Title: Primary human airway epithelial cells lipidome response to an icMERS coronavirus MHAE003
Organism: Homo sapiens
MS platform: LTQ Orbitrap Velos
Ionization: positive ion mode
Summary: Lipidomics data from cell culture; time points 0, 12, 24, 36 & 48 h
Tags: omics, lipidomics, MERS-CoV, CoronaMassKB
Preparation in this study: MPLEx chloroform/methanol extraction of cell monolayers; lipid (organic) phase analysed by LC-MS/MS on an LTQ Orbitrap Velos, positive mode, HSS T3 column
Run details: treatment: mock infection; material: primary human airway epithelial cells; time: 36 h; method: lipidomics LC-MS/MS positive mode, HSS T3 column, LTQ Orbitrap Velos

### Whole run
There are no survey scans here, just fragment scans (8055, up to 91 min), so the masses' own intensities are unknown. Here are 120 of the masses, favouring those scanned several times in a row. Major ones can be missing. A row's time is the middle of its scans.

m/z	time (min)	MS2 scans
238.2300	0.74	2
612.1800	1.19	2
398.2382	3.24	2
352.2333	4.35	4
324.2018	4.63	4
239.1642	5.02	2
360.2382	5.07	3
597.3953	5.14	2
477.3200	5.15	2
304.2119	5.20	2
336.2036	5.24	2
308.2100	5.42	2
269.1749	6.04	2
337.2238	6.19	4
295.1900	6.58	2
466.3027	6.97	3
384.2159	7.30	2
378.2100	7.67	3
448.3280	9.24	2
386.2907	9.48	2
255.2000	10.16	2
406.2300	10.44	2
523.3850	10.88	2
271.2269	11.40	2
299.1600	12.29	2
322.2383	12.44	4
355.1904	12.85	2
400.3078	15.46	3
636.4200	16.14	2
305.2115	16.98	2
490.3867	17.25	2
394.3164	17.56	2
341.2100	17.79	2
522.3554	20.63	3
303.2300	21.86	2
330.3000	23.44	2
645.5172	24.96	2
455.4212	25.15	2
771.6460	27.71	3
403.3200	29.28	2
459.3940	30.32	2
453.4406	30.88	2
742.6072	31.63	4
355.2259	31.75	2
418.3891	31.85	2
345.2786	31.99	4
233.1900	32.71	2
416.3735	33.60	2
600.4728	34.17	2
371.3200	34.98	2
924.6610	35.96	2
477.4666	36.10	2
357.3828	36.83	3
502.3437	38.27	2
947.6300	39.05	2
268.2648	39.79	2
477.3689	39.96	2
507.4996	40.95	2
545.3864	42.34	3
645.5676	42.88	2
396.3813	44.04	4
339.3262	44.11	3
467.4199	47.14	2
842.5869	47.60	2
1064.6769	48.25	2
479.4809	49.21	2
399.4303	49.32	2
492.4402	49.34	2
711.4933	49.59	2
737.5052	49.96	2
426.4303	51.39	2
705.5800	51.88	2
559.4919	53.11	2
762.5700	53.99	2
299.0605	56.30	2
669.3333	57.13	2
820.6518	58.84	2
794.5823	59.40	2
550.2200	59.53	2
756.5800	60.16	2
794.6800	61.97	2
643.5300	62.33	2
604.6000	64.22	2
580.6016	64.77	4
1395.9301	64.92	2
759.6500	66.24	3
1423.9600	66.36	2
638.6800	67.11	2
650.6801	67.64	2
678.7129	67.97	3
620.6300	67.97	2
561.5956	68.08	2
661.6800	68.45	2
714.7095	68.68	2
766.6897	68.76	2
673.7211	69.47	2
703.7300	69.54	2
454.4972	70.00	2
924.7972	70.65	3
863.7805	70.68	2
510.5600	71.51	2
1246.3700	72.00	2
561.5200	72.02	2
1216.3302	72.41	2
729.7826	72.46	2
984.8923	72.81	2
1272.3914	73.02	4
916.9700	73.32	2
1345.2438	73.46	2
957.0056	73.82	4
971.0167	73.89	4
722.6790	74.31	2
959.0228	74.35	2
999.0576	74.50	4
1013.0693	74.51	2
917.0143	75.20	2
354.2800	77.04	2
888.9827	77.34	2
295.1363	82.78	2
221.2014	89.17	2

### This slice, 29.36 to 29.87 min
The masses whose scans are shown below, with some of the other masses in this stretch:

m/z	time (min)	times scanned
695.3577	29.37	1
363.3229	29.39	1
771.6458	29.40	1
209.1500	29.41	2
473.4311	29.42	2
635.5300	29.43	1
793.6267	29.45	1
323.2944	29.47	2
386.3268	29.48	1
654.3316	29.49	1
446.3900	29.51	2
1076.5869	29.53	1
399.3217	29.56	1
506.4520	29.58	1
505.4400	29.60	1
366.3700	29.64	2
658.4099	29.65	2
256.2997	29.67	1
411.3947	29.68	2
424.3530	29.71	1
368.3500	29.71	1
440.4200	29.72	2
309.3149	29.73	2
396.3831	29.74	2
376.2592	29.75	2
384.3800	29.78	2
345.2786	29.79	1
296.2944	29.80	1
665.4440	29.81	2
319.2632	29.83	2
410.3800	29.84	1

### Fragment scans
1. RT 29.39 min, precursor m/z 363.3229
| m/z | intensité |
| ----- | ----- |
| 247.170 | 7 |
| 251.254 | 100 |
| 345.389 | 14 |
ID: Best ion formula, uncertain: C22H44NaO2+. Another ion of the same compound would help confirm this. Some main peaks are unassigned, so the spectrum may be mixed.

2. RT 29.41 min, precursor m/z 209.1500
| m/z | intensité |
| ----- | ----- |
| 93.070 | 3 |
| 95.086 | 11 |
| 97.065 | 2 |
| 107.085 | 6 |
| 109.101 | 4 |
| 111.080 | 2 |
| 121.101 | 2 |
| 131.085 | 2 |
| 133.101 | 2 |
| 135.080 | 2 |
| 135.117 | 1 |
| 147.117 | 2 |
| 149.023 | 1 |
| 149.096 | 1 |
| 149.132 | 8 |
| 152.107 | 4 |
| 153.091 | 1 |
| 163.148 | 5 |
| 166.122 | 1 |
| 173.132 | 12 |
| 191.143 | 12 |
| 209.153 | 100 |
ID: Unassigned.

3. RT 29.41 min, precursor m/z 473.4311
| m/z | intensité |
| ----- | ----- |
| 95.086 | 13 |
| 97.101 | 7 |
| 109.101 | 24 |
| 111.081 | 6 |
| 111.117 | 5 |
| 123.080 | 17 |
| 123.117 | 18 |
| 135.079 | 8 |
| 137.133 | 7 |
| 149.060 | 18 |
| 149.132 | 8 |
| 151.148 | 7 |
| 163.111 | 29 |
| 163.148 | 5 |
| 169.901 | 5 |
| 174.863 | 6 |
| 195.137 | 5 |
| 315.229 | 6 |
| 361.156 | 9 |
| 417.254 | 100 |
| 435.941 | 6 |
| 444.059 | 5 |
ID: Small ions: 163.148 C12H19+, 151.148 C11H19+, 137.133 C10H17+, 123.117 C9H15+, 111.117 C8H15+, 111.081 C7H11O+, 109.101 C8H13+, 97.101 C7H13+, 95.086 C7H11+.

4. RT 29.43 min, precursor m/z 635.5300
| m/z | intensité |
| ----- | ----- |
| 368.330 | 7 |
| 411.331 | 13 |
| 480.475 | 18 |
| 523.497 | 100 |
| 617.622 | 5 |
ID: Reads as inorganic or metal-containing ion. This scan alone may not settle the call. (p = 0.78)

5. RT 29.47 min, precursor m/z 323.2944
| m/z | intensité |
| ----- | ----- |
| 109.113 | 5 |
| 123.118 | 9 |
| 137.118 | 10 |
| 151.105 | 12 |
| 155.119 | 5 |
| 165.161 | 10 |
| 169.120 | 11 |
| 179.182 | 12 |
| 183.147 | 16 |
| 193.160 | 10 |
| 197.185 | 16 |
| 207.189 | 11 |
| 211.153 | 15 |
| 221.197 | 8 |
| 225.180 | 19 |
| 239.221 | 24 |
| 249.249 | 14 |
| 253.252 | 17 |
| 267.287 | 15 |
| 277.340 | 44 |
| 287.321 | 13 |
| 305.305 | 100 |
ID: Best ion formula, uncertain: C21H39O2+. Some main peaks are unassigned, so the spectrum may be mixed.

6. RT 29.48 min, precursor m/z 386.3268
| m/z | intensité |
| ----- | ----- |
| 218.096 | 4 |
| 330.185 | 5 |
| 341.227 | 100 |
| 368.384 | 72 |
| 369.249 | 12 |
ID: Best ion formula, uncertain: C22H44NO4+. This scan alone may not settle the call. Some main peaks are unassigned, so the spectrum may be mixed.

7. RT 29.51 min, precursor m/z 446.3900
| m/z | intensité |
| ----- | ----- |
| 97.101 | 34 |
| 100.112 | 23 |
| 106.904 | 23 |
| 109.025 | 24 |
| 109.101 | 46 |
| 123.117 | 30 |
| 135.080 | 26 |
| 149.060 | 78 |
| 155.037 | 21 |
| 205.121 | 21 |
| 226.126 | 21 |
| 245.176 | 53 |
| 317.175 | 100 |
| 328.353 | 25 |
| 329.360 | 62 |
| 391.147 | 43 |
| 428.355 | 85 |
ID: Small ions: 123.117 C9H15+, 109.101 C8H13+, 100.112 C6H14N+, 97.101 C7H13+.

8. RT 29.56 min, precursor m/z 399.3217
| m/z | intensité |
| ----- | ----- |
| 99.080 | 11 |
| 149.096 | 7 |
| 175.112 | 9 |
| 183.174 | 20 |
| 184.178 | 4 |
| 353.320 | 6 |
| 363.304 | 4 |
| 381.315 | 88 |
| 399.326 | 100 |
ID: Best ion formula, uncertain: C27H43O2+. (p = 0.80).
Annotated peaks:
- 99.080: C6H11O+
- 149.096: C10H13O+
- 175.112: C12H15O+
- 183.174: C12H23O+
- 353.320: C26H41+ (loss of CH2O2)
- 363.304: C27H39+ (loss of 2 H2O)
- 381.315: C27H41O+ (loss of H2O)
- 399.326: C27H43O2+ (precursor)

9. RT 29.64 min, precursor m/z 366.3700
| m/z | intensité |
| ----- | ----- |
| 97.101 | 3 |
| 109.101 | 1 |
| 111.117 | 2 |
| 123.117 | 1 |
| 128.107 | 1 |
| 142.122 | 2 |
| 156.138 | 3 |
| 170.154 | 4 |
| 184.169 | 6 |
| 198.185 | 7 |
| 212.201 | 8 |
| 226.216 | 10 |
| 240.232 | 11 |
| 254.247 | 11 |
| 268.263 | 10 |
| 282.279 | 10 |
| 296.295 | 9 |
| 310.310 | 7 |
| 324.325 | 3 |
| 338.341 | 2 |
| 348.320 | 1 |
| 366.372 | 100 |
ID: Tentatively the lipid FA 18:1 amide of hexylamine (C24H47NO, [M+H]+). (p = 0.52).
Annotated peaks:
- 97.101: C7H13+
- 109.101: C8H13+
- 111.117: C8H15+
- 123.117: C9H15+
- 128.107: C7H14NO+
- 142.122: C8H16NO+
- 156.138: C9H18NO+
- 170.154: C10H20NO+
- 184.169: C11H22NO+
- 198.185: C12H24NO+
- 212.201: C13H26NO+
- 226.216: C14H28NO+
- 240.232: C15H30NO+
- 254.247: C16H32NO+
- 268.263: C17H34NO+ (loss of C7H14)
- 282.279: C18H36NO+ (loss of C6H12)
- 296.295: C19H38NO+ (loss of C5H10)
- 310.310: C20H40NO+ (loss of C4H8)
- 324.325: C21H42NO+ (loss of C3H6)
- 338.341: C22H44NO+ (loss of C2H4)
- 366.372: C24H48NO+ (precursor)

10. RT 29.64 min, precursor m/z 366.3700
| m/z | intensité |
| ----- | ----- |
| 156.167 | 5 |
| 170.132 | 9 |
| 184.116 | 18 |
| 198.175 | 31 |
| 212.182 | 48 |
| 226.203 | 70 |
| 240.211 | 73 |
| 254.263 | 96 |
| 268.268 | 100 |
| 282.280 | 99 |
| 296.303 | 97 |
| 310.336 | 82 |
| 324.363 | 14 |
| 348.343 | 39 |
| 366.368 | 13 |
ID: The ion is C24H48NO+. This scan alone may not settle the call. Some main peaks are unassigned, so the spectrum may be mixed.

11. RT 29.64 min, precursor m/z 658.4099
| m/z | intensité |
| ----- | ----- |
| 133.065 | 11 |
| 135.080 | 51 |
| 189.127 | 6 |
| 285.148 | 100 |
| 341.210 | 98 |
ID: Likely formula C41H52O6 ([M+NH4]+, ion C41H56NO6+). (p = 0.87). Class: Benzene and substituted derivatives.
Annotated peaks:
- 133.065: C9H9O+
- 135.080: C9H11O+
- 189.127: C13H17O+
- 285.148: C18H21O3+
- 341.210: C22H29O3+
Chance of each structure for C41H52O6 [M+NH4]+:
- CC(C)(C)c1ccc(OCC(O)COc2ccc(C(C)(C)c3ccc(OCC(O)COc4ccc(C(C)(C)C)cc4)cc3)cc2)cc1 (in silico) 22%
- not listed 78%

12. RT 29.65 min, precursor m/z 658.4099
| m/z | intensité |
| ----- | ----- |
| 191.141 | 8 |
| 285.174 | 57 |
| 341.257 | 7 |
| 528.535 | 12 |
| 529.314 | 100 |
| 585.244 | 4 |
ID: Best ion formula, uncertain: C41H56NO6+. This scan alone may not settle the call.

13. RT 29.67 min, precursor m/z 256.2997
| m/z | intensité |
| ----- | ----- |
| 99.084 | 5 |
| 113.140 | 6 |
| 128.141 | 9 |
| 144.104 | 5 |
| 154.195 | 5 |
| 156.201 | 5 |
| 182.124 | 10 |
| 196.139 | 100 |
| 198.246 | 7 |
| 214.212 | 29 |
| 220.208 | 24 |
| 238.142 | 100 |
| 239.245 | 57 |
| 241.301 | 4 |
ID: Best ion formula, uncertain: C17H38N+. Some main peaks are unassigned, so the spectrum may be mixed.

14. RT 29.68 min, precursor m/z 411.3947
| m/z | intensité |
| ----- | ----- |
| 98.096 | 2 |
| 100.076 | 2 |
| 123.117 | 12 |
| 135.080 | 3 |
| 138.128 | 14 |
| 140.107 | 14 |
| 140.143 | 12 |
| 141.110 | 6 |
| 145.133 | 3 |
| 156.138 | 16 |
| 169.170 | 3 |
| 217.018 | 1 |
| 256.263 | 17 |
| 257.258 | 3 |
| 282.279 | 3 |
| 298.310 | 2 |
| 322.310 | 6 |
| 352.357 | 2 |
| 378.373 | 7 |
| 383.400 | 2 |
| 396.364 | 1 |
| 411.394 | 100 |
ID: Best ion formula, uncertain: C25H51N2O2+. (p = 0.63).
Annotated peaks:
- 98.096: C6H12N+
- 100.076: C5H10NO+
- 123.117: C9H15+
- 135.080: C9H11O+
- 138.128: C9H16N+
- 140.107: C8H14NO+
- 140.143: C9H18N+
- 145.133: C7H17N2O+
- 156.138: C9H18NO+
- 169.170: C10H21N2+
- 256.263: C16H34NO+
- 257.258: C15H33N2O+
- 282.279: C18H36NO+
- 298.310: C19H40NO+
- 322.310: C21H40NO+ (loss of C4H11NO)
- 352.357: C23H46NO+ (loss of C2H5NO)
- 383.400: C24H51N2O+ (loss of CO)
- 411.394: C25H51N2O2+ (precursor)
Chance of each structure for C25H50N2O2 [M+H]+:
- CCCCCCCCCCCCCCCC(=O)NC1CC(C)(C)N(O)C(C)(C)C1 15%
- CCCCCCCCCCCC(=O)N(CCCC)C1CC(C)(C)N(O)C(C)(C)C1 5%
- not listed 80%

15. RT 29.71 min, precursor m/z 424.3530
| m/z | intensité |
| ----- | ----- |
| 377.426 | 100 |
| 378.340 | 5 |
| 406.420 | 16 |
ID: Best ion formula, uncertain: C24H46N3O3+. Some main peaks are unassigned, so the spectrum may be mixed.

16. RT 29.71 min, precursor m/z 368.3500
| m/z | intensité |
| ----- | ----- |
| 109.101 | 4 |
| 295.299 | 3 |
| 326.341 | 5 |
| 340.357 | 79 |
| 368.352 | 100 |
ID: Best ion formula, uncertain: C23H46NO2+. (p = 0.81).
Annotated peaks:
- 109.101: C8H13+
- 295.299: C20H39O+ (loss of C3H7NO)
- 326.341: C21H44NO+ (loss of C2H2O)
- 340.357: C22H46NO+ (loss of CO)
- 368.352: C23H46NO2+ (precursor)

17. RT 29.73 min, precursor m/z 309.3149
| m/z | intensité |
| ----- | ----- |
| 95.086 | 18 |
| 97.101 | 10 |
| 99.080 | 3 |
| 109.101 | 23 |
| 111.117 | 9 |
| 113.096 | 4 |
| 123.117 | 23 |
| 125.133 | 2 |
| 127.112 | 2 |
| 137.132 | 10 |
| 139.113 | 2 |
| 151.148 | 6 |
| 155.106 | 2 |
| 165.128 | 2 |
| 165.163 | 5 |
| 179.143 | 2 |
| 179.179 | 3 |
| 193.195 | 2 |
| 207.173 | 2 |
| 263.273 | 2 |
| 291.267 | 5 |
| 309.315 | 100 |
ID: The ion is C21H41O+. (p = 1.00).
Annotated peaks:
- 95.086: C7H11+
- 97.101: C7H13+
- 99.080: C6H11O+
- 109.101: C8H13+
- 111.117: C8H15+
- 113.096: C7H13O+
- 123.117: C9H15+
- 125.133: C9H17+
- 127.112: C8H15O+
- 137.132: C10H17+
- 139.113: C9H15O+
- 151.148: C11H19+
- 165.163: C12H21+
- 179.179: C13H23+
- 193.195: C14H25+
- 263.273: C19H35+ (loss of C2H6O)
- 309.315: C21H41O+ (precursor)

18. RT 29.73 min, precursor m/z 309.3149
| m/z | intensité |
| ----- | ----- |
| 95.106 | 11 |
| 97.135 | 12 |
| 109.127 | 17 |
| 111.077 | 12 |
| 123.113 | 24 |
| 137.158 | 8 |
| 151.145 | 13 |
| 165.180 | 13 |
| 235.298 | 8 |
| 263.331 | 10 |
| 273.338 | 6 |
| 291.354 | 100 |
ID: Best ion formula, uncertain: C21H41O+. This scan alone may not settle the call. Some main peaks are unassigned, so the spectrum may be mixed.

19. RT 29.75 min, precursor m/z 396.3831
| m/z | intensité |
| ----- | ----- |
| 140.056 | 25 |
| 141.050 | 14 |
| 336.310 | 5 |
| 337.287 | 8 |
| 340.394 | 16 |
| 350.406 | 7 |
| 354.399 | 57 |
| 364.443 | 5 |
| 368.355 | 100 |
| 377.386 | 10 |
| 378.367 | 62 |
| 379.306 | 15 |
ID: Best ion formula, uncertain: C25H50NO2+.

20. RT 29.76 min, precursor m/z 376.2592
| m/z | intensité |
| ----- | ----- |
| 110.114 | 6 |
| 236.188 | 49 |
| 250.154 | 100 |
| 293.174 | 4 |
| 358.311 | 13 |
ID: Formula candidates: C21H34N3O3+, score 0.13.

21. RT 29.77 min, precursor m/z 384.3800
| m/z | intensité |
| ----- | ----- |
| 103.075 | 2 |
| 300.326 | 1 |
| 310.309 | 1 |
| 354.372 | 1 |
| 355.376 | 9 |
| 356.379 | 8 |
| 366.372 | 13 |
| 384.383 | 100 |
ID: Best ion formula, uncertain: C24H50NO2+.

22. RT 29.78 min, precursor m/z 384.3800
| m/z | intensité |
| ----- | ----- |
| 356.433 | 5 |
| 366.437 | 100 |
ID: Best ion formula, uncertain: C24H50NO2+. This scan alone may not settle the call. Some main peaks are unassigned, so the spectrum may be mixed.

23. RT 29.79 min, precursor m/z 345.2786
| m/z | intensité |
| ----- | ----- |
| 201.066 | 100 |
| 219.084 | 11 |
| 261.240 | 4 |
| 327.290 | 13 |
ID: Best ion formula, uncertain: C23H37O2+. This scan alone may not settle the call. Some main peaks are unassigned, so the spectrum may be mixed.

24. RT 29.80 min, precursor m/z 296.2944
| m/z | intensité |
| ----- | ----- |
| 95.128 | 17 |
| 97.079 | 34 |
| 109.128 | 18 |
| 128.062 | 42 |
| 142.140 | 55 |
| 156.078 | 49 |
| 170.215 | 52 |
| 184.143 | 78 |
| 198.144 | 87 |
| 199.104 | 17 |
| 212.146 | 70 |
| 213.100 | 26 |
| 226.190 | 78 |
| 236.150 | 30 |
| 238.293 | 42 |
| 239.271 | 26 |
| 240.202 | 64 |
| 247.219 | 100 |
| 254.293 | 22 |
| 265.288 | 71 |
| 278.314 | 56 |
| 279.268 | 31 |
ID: Best ion formula, uncertain: C19H38NO+. Some main peaks are unassigned, so the spectrum may be mixed.

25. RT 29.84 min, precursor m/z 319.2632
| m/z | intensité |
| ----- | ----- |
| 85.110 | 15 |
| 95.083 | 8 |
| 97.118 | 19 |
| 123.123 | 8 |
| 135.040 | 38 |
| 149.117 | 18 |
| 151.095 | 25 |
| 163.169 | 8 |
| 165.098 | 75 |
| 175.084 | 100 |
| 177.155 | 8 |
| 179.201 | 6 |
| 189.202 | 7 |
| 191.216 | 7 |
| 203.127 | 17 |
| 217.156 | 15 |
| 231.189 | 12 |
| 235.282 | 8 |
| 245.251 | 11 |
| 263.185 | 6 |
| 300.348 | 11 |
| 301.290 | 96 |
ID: Best ion formula, uncertain: C21H35O2+. Some main peaks are unassigned, so the spectrum may be mixed.

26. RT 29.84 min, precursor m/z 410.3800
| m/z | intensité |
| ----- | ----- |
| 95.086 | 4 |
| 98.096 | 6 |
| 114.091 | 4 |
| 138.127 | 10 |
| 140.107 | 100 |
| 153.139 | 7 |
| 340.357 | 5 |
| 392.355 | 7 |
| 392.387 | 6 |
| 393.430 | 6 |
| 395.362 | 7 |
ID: Small ions: 153.139 C9H17N2+, 138.127 C9H16N+, 98.096 C6H12N+.

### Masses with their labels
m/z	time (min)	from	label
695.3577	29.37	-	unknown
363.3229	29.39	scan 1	tentatively C22H44NaO2+ (the spectrum may be mixed)
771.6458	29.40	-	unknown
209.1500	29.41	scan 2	unknown
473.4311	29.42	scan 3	unknown
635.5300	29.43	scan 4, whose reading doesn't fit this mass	unknown
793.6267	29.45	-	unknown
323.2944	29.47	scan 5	tentatively C21H39O2+ (the spectrum may be mixed)
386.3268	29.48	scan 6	tentatively C22H44NO4+ (the spectrum may be mixed)
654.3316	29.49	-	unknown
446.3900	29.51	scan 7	unknown
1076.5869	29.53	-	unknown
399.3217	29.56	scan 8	tentatively C27H43O2+
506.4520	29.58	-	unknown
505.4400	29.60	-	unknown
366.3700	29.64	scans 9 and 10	tentatively FA 18:1 amide of hexylamine, C24H47NO [M+H]+, usually a lab contaminant
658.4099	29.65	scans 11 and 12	probably C41H52O6 [M+NH4]+
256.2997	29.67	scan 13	tentatively C17H38N+ (the spectrum may be mixed)
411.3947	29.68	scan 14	tentatively C25H51N2O2+
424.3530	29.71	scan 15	tentatively C24H46N3O3+ (the spectrum may be mixed)
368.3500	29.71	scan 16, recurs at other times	tentatively C23H46NO2+ (perhaps background, or a peak's tail)
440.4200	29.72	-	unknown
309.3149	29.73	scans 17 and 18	C21H41O+
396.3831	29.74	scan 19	tentatively C25H50NO2+
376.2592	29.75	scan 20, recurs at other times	unknown (perhaps background, or a peak's tail)
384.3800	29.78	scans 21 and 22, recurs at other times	tentatively C24H50NO2+ (perhaps background, or a peak's tail)
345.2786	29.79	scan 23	tentatively C23H37O2+ (the spectrum may be mixed)
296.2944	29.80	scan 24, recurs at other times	tentatively C19H38NO+ (the spectrum may be mixed) (perhaps background, or a peak's tail)
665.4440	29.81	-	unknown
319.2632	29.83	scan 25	tentatively C21H35O2+ (the spectrum may be mixed)
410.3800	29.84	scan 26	unknown